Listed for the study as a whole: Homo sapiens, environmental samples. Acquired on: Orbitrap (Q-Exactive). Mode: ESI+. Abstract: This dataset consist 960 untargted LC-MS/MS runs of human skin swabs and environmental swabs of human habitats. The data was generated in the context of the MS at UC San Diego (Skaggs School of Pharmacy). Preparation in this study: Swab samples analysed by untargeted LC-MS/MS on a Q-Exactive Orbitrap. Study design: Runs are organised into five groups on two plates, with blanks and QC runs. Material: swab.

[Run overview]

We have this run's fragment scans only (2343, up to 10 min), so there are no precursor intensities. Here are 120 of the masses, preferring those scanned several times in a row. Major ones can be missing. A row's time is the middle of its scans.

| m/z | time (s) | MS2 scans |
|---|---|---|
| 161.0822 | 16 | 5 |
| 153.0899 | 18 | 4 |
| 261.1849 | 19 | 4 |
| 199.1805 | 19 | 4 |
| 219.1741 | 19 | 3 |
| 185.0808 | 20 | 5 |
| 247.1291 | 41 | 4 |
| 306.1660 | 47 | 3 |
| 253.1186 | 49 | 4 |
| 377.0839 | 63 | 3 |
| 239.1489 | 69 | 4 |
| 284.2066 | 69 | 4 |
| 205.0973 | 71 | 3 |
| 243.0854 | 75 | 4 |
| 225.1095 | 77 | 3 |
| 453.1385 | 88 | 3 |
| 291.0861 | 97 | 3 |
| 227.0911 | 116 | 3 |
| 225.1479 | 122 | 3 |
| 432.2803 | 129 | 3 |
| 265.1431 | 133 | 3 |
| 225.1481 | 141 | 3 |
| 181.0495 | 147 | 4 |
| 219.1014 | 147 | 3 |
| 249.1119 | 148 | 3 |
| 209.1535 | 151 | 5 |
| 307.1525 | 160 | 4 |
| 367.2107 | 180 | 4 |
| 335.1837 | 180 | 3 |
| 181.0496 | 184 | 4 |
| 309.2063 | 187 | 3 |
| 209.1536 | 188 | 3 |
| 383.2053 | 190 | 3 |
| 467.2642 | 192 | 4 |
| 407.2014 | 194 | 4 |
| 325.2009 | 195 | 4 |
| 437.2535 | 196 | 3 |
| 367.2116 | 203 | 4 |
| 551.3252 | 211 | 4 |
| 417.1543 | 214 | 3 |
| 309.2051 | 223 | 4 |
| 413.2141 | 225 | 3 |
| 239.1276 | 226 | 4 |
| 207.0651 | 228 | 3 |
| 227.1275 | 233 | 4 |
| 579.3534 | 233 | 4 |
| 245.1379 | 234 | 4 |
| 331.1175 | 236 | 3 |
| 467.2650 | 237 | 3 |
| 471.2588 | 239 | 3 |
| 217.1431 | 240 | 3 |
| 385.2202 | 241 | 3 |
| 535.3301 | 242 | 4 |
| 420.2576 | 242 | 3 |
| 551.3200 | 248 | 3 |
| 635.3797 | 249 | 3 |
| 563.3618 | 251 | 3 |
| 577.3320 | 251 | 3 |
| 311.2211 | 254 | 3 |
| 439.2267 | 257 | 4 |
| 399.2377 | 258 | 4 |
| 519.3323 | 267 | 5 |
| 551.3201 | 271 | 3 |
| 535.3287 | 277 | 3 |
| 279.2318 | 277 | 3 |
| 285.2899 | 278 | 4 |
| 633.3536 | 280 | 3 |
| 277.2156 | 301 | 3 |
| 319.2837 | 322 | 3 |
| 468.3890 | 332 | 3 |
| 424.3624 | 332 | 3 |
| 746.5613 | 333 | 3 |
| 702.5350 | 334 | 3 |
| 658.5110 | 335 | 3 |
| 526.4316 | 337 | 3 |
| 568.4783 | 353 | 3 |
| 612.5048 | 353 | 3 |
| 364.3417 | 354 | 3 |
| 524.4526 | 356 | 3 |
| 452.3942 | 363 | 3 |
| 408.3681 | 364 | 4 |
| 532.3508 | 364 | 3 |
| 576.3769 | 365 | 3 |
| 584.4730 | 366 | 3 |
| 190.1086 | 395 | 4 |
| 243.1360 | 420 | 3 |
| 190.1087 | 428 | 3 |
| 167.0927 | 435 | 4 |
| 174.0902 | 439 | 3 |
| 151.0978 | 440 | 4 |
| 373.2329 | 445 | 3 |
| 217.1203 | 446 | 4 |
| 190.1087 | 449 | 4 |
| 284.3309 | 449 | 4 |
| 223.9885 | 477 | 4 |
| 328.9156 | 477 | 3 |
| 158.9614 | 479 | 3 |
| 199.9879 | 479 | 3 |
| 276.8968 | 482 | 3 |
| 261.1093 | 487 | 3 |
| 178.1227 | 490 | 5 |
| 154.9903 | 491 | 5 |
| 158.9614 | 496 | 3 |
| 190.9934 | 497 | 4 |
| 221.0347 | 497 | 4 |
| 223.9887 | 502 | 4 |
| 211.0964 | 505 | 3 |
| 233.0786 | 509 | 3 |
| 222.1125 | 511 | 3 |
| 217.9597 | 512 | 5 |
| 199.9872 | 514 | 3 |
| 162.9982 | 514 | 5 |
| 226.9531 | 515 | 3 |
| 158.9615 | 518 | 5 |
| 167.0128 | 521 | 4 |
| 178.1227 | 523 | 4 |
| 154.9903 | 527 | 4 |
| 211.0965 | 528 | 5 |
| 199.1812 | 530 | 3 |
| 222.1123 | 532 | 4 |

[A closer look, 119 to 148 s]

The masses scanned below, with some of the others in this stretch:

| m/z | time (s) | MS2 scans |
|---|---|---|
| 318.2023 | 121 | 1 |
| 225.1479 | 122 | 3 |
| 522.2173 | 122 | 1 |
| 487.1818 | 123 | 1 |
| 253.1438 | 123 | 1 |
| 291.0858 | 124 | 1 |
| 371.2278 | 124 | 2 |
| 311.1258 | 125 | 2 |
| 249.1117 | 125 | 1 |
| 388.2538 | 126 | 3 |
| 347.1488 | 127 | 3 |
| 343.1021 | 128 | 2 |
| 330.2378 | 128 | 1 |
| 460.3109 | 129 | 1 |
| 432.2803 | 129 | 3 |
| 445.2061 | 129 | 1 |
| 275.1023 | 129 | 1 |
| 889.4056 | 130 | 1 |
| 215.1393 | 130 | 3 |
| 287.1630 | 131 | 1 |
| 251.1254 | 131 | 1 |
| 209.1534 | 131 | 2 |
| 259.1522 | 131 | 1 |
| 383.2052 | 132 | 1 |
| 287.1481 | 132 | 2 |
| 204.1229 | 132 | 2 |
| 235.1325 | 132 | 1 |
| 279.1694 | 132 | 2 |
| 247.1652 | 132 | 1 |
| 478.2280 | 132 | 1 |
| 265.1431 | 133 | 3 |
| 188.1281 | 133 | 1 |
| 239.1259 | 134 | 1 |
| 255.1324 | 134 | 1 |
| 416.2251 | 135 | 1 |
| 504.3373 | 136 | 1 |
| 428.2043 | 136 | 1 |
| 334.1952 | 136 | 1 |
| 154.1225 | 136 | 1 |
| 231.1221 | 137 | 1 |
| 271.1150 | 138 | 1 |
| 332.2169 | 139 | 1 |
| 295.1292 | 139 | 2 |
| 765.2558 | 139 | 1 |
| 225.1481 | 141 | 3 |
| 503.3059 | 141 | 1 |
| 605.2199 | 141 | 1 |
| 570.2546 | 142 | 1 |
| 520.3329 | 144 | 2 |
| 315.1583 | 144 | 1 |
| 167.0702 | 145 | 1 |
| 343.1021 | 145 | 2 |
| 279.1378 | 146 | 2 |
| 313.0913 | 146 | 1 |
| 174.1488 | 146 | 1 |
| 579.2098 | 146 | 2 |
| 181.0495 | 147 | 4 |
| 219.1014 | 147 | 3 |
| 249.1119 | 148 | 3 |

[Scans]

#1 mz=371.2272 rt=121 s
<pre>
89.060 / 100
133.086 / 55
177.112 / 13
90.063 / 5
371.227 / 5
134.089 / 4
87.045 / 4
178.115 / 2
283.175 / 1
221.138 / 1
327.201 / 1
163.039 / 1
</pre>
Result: [M+H]+ of C16H34O9: Octaethylene glycol, OCCOCCOCCOCCOCCOCCOCCOCCO. Estimated probability 0.92. Likely class: Organooxygen compounds.
Fragment ions:
- m/z 87.045 C4H7O2+
- m/z 89.060 C4H9O2+ (piece *CCOCCO)
- m/z 133.086 C6H13O3+ (piece *CCOCCOCCO)
- m/z 177.112 C8H17O4+ (piece *CCOCCOCCOCCO)
- m/z 371.227 C16H35O9+ (precursor)
Structure candidates for C16H34O9 [M+H]+, most likely first:
- Octaethylene glycol, OCCOCCOCCOCCOCCOCCOCCOCCO 0.92
- not listed 0.08

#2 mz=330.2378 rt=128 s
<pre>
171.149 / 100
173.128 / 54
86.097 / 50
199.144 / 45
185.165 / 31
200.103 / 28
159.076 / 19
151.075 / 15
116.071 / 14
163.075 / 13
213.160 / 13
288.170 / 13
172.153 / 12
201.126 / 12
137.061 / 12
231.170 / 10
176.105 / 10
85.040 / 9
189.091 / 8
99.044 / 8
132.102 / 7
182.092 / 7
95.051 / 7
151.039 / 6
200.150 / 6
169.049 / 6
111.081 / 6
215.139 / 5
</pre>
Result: Ion C16H32N3O4+, likely [M+H]+ of C16H31N3O4; structure open. Estimated probability 0.92.
Fragment ions:
- m/z 85.040 C3H5N2O+
- m/z 86.097 C5H12N+
- m/z 99.044 C5H7O2+
- m/z 111.081 C7H11O+
- m/z 116.071 C5H10NO2+
- m/z 132.102 C6H14NO2+
- m/z 151.039 C8H7O3+
- m/z 151.075 C9H11O2+
- m/z 159.076 C6H11N2O3+
- m/z 163.075 C10H11O2+
- m/z 169.049 C8H9O4+
- m/z 171.149 C9H19N2O+
- m/z 173.128 C8H17N2O2+
- m/z 185.165 C10H21N2O+
- m/z 199.144 C10H19N2O2+
- m/z 200.103 C8H14N3O3+
- m/z 201.126 C14H17O+
- m/z 213.160 C11H21N2O2+
- m/z 215.139 C10H19N2O3+
- m/z 231.170 C11H23N2O3+

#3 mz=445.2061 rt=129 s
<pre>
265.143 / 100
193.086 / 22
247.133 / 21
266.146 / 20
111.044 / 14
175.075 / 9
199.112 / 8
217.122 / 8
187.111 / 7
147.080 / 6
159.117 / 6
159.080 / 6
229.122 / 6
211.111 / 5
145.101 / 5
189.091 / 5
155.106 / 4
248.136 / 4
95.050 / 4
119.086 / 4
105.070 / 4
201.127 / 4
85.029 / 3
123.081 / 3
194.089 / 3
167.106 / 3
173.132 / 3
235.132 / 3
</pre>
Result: [M+H]+ of C21H32O10; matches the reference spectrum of C(C(=O)O)=C(C)C=CC1(O)C2(C)COC1(C)CC(OC1OC(CO)C(O)C(O)C1O)C2. Isomers are not excluded.
Fragment ions:
- m/z 85.029 C4H5O2+
- m/z 95.050 C6H7O+
- m/z 105.070 C8H9+
- m/z 111.044 C6H7O2+
- m/z 119.086 C9H11+
- m/z 145.101 C11H13+
- m/z 147.080 C10H11O+
- m/z 159.080 C11H11O+
- m/z 159.117 C12H15+
- m/z 173.132 C13H17+
- m/z 175.075 C11H11O2+
- m/z 187.111 C13H15O+
- m/z 189.091 C12H13O2+
- m/z 193.086 C11H13O3+
- m/z 199.112 C14H15O+
- m/z 201.127 C14H17O+
- m/z 211.111 C15H15O+
- m/z 217.122 C14H17O2+
- m/z 229.122 C15H17O2+
- m/z 247.133 C15H19O3+
- m/z 265.143 C15H21O4+

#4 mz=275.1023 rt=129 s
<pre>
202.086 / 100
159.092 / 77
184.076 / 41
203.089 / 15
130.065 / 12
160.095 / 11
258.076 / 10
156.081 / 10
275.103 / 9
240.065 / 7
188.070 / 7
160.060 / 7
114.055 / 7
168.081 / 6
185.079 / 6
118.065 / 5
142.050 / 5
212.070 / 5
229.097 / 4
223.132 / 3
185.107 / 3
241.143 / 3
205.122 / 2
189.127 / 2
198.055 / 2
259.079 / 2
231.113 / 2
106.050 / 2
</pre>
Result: Best formula C14H14N2O4 as [M+H]+; not identified further.
Fragment ions:
- m/z 114.055 C5H8NO2+
- m/z 118.065 C8H8N+
- m/z 130.065 C9H8N+
- m/z 142.050 C6H8NO3+
- m/z 156.081 C11H10N+
- m/z 159.092 C10H11N2+
- m/z 160.060 C6H10NO4+
- m/z 168.081 C12H10N+
- m/z 184.076 C12H10NO+
- m/z 188.070 C11H10NO2+
- m/z 202.086 C12H12NO2+
- m/z 212.070 C13H10NO2+
- m/z 240.065 C14H10NO3+
- m/z 258.076 C14H12NO4+
- m/z 275.103 C14H15N2O4+ (precursor)

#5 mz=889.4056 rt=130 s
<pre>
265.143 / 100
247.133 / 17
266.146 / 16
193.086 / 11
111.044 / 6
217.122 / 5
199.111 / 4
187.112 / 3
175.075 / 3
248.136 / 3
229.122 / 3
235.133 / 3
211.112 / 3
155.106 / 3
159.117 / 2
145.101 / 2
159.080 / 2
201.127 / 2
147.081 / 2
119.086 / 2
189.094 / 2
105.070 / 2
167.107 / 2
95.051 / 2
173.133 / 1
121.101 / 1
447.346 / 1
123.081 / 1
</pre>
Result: Elutes with scan 3, and the two masses fit one molecule, C21H32O10, as [M+H]+ there and [2M+H]+ here. Going by this scan only: Tentatively dihydrophaseic acid 4-O-glucoside, CC(C=CC1(O)C2(C)COC1(C)CC(OC1OC(CO)C(O)C(O)C1O)C2)=CC(=O)O or a related isomer (C21H32O10, [2M+H]+). This ion alone may not settle the call. Estimated probability 0.60.
Fragment ions:
- m/z 111.044 C6H7O2+
- m/z 193.086 C11H13O3+
- m/z 199.111 C14H15O+
- m/z 217.122 C14H17O2+
- m/z 247.133 C15H19O3+
- m/z 265.143 C15H21O4+

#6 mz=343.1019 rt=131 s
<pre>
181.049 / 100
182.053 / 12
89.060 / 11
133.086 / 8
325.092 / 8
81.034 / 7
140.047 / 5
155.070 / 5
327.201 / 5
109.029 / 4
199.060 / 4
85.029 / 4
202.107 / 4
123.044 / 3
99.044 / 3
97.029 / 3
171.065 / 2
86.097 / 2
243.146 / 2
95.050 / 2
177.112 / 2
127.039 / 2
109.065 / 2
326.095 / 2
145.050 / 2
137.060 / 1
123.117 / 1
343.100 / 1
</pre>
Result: Tentatively COc1cc(C(=O)OCC2OC(O)C(O)C(O)C2O)cc(OC)c1O or a related isomer (C15H20O10, [M+H-H2O]+). Estimated probability 0.51.
Fragment ions:
- m/z 81.034 C5H5O+
- m/z 89.060 C4H9O2+
- m/z 109.029 C6H5O2+
- m/z 133.086 C6H13O3+
- m/z 155.070 C8H11O3+
- m/z 181.049 C9H9O4+
- m/z 325.092 C15H17O8+
- m/z 343.100 C15H19O9+ (precursor)
Structure candidates for C15H20O10 [M+H-H2O]+, most likely first:
- COc1cc(C(=O)OCC2OC(O)C(O)C(O)C2O)cc(OC)c1O 0.38
- Benzoic acid + 1O, 2MeO, O-Hex, COc1cc(C(=O)OC2OC(CO)C(O)C(O)C2O)cc(OC)c1O 0.09
- not listed 0.53

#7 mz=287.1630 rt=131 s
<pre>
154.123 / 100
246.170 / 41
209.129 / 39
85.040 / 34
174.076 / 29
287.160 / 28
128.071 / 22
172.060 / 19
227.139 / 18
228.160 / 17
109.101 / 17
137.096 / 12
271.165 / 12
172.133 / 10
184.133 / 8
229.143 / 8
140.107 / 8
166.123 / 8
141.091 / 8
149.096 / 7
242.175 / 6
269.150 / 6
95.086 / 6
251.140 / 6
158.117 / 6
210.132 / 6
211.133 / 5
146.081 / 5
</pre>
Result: Tentative composition C18H23O3+. The call may need more than this one scan. Much of the strong signal is not assigned to this ion.

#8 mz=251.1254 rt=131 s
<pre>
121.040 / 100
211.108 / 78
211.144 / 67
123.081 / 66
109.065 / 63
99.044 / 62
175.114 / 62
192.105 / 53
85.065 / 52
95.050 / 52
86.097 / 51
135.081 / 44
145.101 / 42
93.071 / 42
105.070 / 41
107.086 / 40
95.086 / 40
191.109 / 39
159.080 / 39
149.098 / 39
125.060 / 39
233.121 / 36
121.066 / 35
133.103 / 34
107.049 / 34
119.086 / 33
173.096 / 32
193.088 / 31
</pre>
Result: By mass alone: 125.060 C7H9O2+, 109.065 C7H9O+, 107.086 C8H11+, 99.044 C5H7O2+, 95.086 C7H11+, 95.050 C6H7O+, 86.097 C5H12N+, 85.065 C5H9O+. Commonly read as 86.097 (leucine or isoleucine immonium), though other structures fit.

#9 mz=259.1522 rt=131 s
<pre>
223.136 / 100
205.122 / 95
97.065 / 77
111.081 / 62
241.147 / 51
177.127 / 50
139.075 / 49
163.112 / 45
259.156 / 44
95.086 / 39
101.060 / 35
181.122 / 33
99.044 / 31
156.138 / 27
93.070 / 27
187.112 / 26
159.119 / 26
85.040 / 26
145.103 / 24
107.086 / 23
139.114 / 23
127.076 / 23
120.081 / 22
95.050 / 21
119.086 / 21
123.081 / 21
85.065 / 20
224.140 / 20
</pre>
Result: By mass alone: 156.138 C9H18NO+, 127.076 C7H11O2+, 120.081 C8H10N+, 119.086 C9H11+, 107.086 C8H11+, 95.086 C7H11+, 93.070 C7H9+, 85.040 C3H5N2O+. Commonly read as 120.081 (phenylalanine immonium), though other structures fit.

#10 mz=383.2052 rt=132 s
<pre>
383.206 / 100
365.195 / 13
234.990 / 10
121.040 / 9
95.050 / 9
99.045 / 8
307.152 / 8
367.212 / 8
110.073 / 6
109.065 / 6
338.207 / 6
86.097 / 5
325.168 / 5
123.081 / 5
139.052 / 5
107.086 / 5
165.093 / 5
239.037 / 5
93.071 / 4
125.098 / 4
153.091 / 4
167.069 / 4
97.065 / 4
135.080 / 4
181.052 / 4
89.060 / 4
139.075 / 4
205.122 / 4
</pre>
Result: Mass differences fit H2O to 365.195. By mass alone: 109.065 C7H9O+, 107.086 C8H11+, 99.045 C5H7O2+, 97.065 C6H9O+, 95.050 C6H7O+, 93.071 C7H9+, 89.060 C4H9O2+, 86.097 C5H12N+. Commonly read as 89.060 (polyethylene glycol unit), 86.097 (leucine or isoleucine immonium), though other structures fit.

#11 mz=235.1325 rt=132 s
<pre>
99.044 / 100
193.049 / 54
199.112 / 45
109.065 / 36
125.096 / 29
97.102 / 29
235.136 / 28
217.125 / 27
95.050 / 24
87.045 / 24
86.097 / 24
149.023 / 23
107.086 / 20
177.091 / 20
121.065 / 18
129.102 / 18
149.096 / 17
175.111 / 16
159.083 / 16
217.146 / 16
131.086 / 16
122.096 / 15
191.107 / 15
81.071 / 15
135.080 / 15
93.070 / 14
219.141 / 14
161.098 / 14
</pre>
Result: Mass differences fit 2 H2O to 199.112, C2H4O2 to 175.111. By mass alone: 131.086 C10H11+, 129.102 C6H13N2O+, 125.096 C8H13O+, 121.065 C8H9O+, 109.065 C7H9O+, 107.086 C8H11+, 99.044 C5H7O2+, 97.102 C7H13+, 95.050 C6H7O+, 93.070 C7H9+, 87.045 C4H7O2+, 86.097 C5H12N+, 81.071 C6H9+. Commonly read as 86.097 (leucine or isoleucine immonium), though other structures fit.

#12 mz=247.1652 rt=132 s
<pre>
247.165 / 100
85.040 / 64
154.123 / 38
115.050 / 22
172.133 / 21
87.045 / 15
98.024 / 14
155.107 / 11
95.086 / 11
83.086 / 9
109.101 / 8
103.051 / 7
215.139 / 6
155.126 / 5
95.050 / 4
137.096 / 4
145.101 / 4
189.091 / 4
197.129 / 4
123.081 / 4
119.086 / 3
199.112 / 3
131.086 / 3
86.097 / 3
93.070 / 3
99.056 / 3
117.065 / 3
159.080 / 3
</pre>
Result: Mass differences fit C2H5NO2 to 172.133. By mass alone: 115.050 C4H7N2O2+, 109.101 C8H13+, 95.086 C7H11+, 87.045 C4H7O2+, 86.097 C5H12N+, 85.040 C3H5N2O+, 83.086 C6H11+. Tentative formulas, best first: C11H23N2O4+ 0.47.

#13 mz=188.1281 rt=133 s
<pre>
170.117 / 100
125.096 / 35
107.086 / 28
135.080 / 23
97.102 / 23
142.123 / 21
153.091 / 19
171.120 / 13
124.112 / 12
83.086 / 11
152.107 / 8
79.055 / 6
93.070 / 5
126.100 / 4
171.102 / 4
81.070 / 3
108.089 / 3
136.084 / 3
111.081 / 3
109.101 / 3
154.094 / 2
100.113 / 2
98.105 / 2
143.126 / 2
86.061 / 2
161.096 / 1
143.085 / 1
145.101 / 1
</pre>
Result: [M+H]+ of C9H17NO3; best candidate, uncertain: 9-amino-9-oxononanoic acid, NC(=O)CCCCCCCC(=O)O. Estimated probability 0.53.
Fragment ions:
- m/z 79.055 C6H7+
- m/z 83.086 C6H11+
- m/z 93.070 C7H9+
- m/z 97.102 C7H13+
- m/z 107.086 C8H11+
- m/z 124.112 C8H14N+
- m/z 125.096 C8H13O+
- m/z 135.080 C9H11O+
- m/z 142.123 C8H16NO+
- m/z 152.107 C9H14NO+
- m/z 153.091 C9H13O2+
- m/z 170.117 C9H16NO2+
Structure candidates for C9H17NO3 [M+H]+, most likely first:
- 9-amino-9-oxononanoic acid, NC(=O)CCCCCCCC(=O)O 0.53
- 8-amino-7-oxononanoic acid, CC(N)C(=O)CCCCCC(=O)O 0.07
- 8-amino-2-methyl-8-oxooctanoic acid, CC(CCCCCC(N)=O)C(=O)O 0.05
- not listed 0.35

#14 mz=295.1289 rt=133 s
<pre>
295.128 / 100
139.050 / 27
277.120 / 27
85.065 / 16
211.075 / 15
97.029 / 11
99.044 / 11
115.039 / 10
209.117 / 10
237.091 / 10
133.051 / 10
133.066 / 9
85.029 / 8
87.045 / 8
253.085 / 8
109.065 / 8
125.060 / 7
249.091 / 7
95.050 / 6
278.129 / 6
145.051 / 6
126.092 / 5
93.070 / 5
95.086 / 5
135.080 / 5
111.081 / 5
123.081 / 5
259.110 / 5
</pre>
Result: Ion C14H19N2O5+, likely [M+H]+ of C14H18N2O5; structure open. This scan alone may not settle the call. Estimated probability 0.72.
Fragment ions:
- m/z 85.029 C4H5O2+
- m/z 85.065 C5H9O+
- m/z 87.045 C4H7O2+
- m/z 93.070 C7H9+
- m/z 95.050 C6H7O+
- m/z 95.086 C7H11+
- m/z 97.029 C5H5O2+
- m/z 99.044 C5H7O2+
- m/z 109.065 C7H9O+
- m/z 111.081 C7H11O+
- m/z 115.039 C5H7O3+
- m/z 125.060 C7H9O2+
- m/z 126.092 C7H12NO+
- m/z 135.080 C9H11O+
- m/z 139.050 C6H7N2O2+
- m/z 145.051 C9H7NO+•
- m/z 209.117 C12H17O3+
- m/z 295.128 C14H19N2O5+ (precursor)

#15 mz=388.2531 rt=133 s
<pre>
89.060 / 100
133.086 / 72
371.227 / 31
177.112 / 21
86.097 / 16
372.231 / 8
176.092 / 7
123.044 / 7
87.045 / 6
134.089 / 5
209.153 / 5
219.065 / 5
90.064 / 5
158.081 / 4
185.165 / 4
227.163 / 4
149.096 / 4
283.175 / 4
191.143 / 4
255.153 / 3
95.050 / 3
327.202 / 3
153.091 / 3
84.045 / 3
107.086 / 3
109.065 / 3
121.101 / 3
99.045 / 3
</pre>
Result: Comes out with scan 1, and together they fit one molecule, C16H34O9, as [M+H]+ there and [M+NH4]+ here. Likely Octaethylene glycol, OCCOCCOCCOCCOCCOCCOCCOCCO (C16H34O9, [M+NH4]+). Estimated probability 0.86. Likely class: Organooxygen compounds.
Fragment ions:
- m/z 87.045 C4H7O2+
- m/z 89.060 C4H9O2+ (piece *CCOCCO)
- m/z 123.044 C7H7O2+
- m/z 133.086 C6H13O3+ (piece *CCOCCOCCO)
- m/z 158.081 C7H12NO3+
- m/z 176.092 C7H14NO4+
- m/z 177.112 C8H17O4+ (piece *CCOCCOCCOCCO)
- m/z 209.153 C13H21O2+
- m/z 371.227 C16H35O9+
Structure candidates for C16H34O9 [M+NH4]+, most likely first:
- Octaethylene glycol, OCCOCCOCCOCCOCCOCCOCCOCCO 0.86
- not listed 0.14

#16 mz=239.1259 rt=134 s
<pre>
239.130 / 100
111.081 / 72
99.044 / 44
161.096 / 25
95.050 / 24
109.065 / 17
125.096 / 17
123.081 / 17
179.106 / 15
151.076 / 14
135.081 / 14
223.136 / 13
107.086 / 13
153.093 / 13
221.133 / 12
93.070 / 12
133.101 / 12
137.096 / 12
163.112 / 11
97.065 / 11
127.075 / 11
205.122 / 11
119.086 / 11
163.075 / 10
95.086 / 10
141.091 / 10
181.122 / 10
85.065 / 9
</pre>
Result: By mass alone: 133.101 C10H13+, 125.096 C8H13O+, 111.081 C7H11O+, 99.044 C5H7O2+, 97.065 C6H9O+, 95.086 C7H11+, 85.065 C5H9O+.

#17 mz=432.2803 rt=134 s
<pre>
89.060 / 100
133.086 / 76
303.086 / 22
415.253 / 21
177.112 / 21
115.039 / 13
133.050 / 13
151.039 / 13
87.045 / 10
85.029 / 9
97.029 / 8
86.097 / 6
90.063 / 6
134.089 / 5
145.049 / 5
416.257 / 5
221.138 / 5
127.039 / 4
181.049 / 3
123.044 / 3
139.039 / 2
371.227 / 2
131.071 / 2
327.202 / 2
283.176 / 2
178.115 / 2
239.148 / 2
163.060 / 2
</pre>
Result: Likely Nonaethylene glycol, OCCOCCOCCOCCOCCOCCOCCOCCOCCO (C18H38O10, [M+NH4]+). Estimated probability 0.84. Likely class: Organooxygen compounds.
Fragment ions:
- m/z 85.029 C4H5O2+
- m/z 87.045 C4H7O2+
- m/z 89.060 C4H9O2+ (piece *CCOCCO)
- m/z 97.029 C5H5O2+
- m/z 115.039 C5H7O3+
- m/z 133.050 C5H9O4+
- m/z 133.086 C6H13O3+ (piece *CCOCCOCCO)
- m/z 145.049 C6H9O4+
- m/z 151.039 C8H7O3+
- m/z 177.112 C8H17O4+ (piece *CCOCCOCCOCCO)
- m/z 221.138 C10H21O5+ (piece *CCOCCOCCOCCOCCO)
- m/z 415.253 C18H39O10+
Structure candidates for C18H38O10 [M+NH4]+, most likely first:
- Nonaethylene glycol, OCCOCCOCCOCCOCCOCCOCCOCCOCCO 0.84
- not listed 0.16

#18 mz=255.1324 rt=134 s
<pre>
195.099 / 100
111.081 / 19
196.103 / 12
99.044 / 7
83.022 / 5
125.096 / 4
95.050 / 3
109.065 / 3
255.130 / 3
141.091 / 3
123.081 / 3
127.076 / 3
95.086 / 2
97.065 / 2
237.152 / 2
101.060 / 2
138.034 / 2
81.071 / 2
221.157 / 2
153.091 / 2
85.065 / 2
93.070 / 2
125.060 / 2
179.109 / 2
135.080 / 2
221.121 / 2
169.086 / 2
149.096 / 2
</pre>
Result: By mass alone: 111.081 C7H11O+, 99.044 C5H7O2+.

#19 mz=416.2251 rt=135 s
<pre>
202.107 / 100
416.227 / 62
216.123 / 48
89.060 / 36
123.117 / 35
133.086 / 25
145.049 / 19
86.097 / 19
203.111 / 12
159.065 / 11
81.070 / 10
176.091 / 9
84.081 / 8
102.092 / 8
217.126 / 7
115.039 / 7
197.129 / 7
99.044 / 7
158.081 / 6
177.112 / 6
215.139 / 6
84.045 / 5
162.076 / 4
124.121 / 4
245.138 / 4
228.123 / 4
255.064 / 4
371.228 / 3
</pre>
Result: Tentative composition C20H34NO8+. This scan alone may not settle the call. Estimated probability 0.62.
Fragment ions:
- m/z 81.070 C6H9+
- m/z 84.045 C4H6NO+
- m/z 84.081 C5H10N+
- m/z 86.097 C5H12N+
- m/z 89.060 C4H9O2+
- m/z 99.044 C5H7O2+
- m/z 102.092 C5H12NO+
- m/z 115.039 C5H7O3+
- m/z 123.117 C9H15+
- m/z 133.086 C6H13O3+
- m/z 145.049 C6H9O4+
- m/z 158.081 C7H12NO3+
- m/z 159.065 C7H11O4+
- m/z 162.076 C6H12NO4+
- m/z 176.091 C7H14NO4+
- m/z 177.112 C8H17O4+
- m/z 202.107 C9H16NO4+
- m/z 216.123 C10H18NO4+
- m/z 416.227 C20H34NO8+ (precursor)

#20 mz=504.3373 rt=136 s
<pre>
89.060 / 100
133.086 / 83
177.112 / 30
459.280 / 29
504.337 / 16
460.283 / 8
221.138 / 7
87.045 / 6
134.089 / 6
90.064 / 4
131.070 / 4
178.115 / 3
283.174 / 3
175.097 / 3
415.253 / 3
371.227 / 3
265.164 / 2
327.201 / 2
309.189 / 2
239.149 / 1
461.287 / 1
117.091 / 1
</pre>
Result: [M+NH4]+ of C22H46O11; best candidate, uncertain: CCOCCOCCOCCOCCOCCOCCOCCOCCOCCOCCO. Estimated probability 0.64. Likely class: Organooxygen compounds.
Fragment ions:
- m/z 87.045 C4H7O2+
- m/z 89.060 C4H9O2+
- m/z 133.086 C6H13O3+
- m/z 177.112 C8H17O4+
- m/z 221.138 C10H21O5+
- m/z 459.280 C20H43O11+
- m/z 504.337 C22H50NO11+ (precursor)
Structure candidates for C22H46O11 [M+NH4]+, most likely first:
- CCOCCOCCOCCOCCOCCOCCOCCOCCOCCOCCO 0.64
- OCCOCCOCCOCCOCCCCOCCOCCOCCOCCOCCO 0.03
- not listed 0.33

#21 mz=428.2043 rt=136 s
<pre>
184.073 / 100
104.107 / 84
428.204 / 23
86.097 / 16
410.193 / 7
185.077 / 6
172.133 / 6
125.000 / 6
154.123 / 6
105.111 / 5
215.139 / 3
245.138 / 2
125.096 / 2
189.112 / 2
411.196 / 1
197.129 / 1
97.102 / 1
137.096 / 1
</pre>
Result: Likely the lipid LPC 9:1;O2 (C17H34NO9P, [M+H]+). Estimated probability 0.77.
Fragment ions:
- m/z 86.097 C5H12N+
- m/z 104.107 C5H14NO+
- m/z 125.000 C2H6O4P+
- m/z 154.123 C9H16NO+
- m/z 172.133 C9H18NO2+
- m/z 184.073 C5H15NO4P+
- m/z 410.193 C17H33NO8P+
- m/z 428.204 C17H35NO9P+ (precursor)

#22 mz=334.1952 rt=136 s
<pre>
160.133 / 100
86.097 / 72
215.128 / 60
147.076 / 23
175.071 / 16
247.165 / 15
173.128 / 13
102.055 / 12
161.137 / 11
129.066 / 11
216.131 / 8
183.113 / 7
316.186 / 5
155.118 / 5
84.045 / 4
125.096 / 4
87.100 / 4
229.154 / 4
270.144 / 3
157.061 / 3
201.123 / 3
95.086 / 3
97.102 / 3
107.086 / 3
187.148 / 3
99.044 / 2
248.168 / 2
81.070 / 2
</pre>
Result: Tentative composition C14H28N3O6+. This scan alone may not settle the call. Estimated probability 0.53.
Fragment ions:
- m/z 84.045 C4H6NO+
- m/z 86.097 C5H12N+
- m/z 102.055 C4H8NO2+
- m/z 125.096 C8H13O+
- m/z 129.066 C5H9N2O2+
- m/z 147.076 C5H11N2O3+
- m/z 155.118 C8H15N2O+
- m/z 160.133 C8H18NO2+
- m/z 173.128 C8H17N2O2+
- m/z 175.071 C6H11N2O4+
- m/z 183.113 C9H15N2O2+
- m/z 215.128 C11H19O4+
- m/z 247.165 C11H23N2O4+
- m/z 316.186 C14H26N3O5+

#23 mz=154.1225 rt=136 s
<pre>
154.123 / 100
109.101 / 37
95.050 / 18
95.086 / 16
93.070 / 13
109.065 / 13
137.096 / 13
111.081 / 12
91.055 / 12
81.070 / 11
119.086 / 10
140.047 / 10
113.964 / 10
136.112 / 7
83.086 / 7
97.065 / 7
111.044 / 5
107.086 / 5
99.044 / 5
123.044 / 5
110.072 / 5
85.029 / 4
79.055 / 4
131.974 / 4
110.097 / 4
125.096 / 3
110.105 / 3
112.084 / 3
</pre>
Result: The ion is C9H16NO+. Estimated probability 0.99.
Fragment ions:
- m/z 79.055 C6H7+
- m/z 81.070 C6H9+
- m/z 83.086 C6H11+
- m/z 91.055 C7H7+
- m/z 93.070 C7H9+
- m/z 95.050 C6H7O+
- m/z 95.086 C7H11+
- m/z 97.065 C6H9O+
- m/z 107.086 C8H11+
- m/z 109.065 C7H9O+
- m/z 109.101 C8H13+
- m/z 110.097 C7H12N+
- m/z 111.081 C7H11O+
- m/z 119.086 C9H11+
- m/z 125.096 C8H13O+
- m/z 136.112 C9H14N+
- m/z 137.096 C9H13O+
- m/z 154.123 C9H16NO+ (precursor)

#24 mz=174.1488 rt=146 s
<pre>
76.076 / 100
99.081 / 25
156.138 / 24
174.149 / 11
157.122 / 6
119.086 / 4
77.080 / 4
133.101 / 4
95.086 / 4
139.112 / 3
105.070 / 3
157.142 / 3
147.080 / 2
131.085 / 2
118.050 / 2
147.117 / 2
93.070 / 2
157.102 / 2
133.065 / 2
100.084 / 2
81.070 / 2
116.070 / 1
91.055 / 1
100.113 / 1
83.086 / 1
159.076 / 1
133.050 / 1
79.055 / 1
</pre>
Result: Ion C9H20NO2+, likely [M+H]+ of C9H19NO2; structure open. Estimated probability 0.98.
Fragment ions:
- m/z 76.076 C3H10NO+
- m/z 99.081 C6H11O+
- m/z 156.138 C9H18NO+
- m/z 157.122 C9H17O2+
- m/z 174.149 C9H20NO2+ (precursor)
Structure candidates for C9H19NO2 [M+H]+, most likely first:
- N-(2-hydroxypropyl)hexanamide, CCCCCC(=O)NCC(C)O 0.33
- not listed 0.67

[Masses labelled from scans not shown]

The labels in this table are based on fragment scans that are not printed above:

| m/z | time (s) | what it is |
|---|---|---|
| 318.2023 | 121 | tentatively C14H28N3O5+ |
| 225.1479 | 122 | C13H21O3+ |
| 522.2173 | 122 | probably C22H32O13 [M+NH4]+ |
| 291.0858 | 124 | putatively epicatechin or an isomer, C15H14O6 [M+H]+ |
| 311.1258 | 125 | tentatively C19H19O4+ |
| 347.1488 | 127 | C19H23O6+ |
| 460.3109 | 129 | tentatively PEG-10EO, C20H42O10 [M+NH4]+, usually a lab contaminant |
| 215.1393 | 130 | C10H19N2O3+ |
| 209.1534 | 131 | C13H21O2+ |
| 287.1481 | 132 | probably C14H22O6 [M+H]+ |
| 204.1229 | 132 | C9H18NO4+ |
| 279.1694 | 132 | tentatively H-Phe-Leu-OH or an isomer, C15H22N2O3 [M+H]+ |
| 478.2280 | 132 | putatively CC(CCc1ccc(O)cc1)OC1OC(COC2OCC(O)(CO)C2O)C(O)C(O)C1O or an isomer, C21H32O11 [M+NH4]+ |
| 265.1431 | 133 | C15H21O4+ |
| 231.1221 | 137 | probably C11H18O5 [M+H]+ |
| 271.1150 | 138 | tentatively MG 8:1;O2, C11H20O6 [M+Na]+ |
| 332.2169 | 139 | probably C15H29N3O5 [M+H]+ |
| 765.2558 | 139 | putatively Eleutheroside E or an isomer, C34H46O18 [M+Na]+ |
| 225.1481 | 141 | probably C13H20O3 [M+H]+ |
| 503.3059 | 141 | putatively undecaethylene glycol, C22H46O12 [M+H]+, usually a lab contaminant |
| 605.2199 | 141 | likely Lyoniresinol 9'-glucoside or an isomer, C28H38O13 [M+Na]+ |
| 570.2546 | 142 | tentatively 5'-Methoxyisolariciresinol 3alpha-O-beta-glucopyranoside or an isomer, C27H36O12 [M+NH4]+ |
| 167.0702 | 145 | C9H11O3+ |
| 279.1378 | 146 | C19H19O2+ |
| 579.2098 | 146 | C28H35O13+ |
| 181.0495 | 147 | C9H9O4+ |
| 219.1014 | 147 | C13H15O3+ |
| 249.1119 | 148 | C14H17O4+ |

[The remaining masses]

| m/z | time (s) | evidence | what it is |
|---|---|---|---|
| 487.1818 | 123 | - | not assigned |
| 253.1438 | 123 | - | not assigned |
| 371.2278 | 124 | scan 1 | Octaethylene glycol, C16H34O9 [M+H]+, usually a lab contaminant |
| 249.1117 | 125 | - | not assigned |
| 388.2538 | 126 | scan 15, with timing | probably [M+NH4]+ of the molecule that gives 371.2278 (Octaethylene glycol), usually a lab contaminant |
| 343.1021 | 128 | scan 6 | tentatively COc1cc(C(=O)OCC2OC(O)C(O)C(O)C2O)cc(OC)c1O or an isomer, C15H20O10 [M+H-H2O]+ |
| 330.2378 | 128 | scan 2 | probably C16H31N3O4 [M+H]+ |
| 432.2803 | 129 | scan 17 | likely Nonaethylene glycol, C18H38O10 [M+NH4]+, usually a lab contaminant |
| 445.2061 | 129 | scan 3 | putatively CC(C=CC1(O)C2(C)COC1(C)CC(OC1OC(CO)C(O)C(O)C1O)C2)=CC(=O)O or an isomer, C21H32O10 [M+H]+ |
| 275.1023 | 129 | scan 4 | probably C14H14N2O4 [M+H]+ |
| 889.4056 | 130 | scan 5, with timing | tentatively dihydrophaseic acid 4-O-glucoside or an isomer, C21H32O10 [2M+H]+, though it may just be [2M+H]+ of the molecule that gives 445.2061 (C21H32O10) |
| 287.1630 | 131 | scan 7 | tentatively C18H23O3+ (the spectrum may be mixed) |
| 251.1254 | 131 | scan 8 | not assigned |
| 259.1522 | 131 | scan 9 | not assigned |
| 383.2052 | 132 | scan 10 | not assigned |
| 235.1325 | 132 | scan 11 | not assigned |
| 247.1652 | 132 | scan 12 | not assigned |
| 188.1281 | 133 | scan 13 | tentatively 9-amino-9-oxononanoic acid, C9H17NO3 [M+H]+ |
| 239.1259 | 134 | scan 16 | not assigned |
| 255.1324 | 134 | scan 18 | not assigned |
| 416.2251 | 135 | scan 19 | tentatively C20H34NO8+ |
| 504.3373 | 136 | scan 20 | tentatively CCOCCOCCOCCOCCOCCOCCOCCOCCOCCOCCO, C22H46O11 [M+NH4]+, usually a lab contaminant |
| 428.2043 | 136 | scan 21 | likely LPC 9:1;O2, C17H34NO9P [M+H]+ |
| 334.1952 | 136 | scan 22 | tentatively C14H28N3O6+ |
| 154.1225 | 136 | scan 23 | C9H16NO+ |
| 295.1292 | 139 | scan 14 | probably C14H18N2O5 [M+H]+ |
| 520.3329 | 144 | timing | probably [M+NH4]+ of the molecule that gives 503.3059 (putatively undecaethylene glycol), usually a lab contaminant |
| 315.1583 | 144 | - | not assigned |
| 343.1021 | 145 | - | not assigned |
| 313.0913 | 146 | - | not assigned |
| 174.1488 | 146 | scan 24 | probably C9H19NO2 [M+H]+ |

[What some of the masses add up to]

- At 124 s, 2 masses probably come from one molecule, Octaethylene glycol (C16H34O9), usually a lab contaminant: 371.2278 [M+H]+ and 388.2538 [M+NH4]+.
- At 141 s, 2 masses probably come from one molecule, putatively undecaethylene glycol (C22H46O12), usually a lab contaminant: 503.3059 [M+H]+ and 520.3329 [M+NH4]+.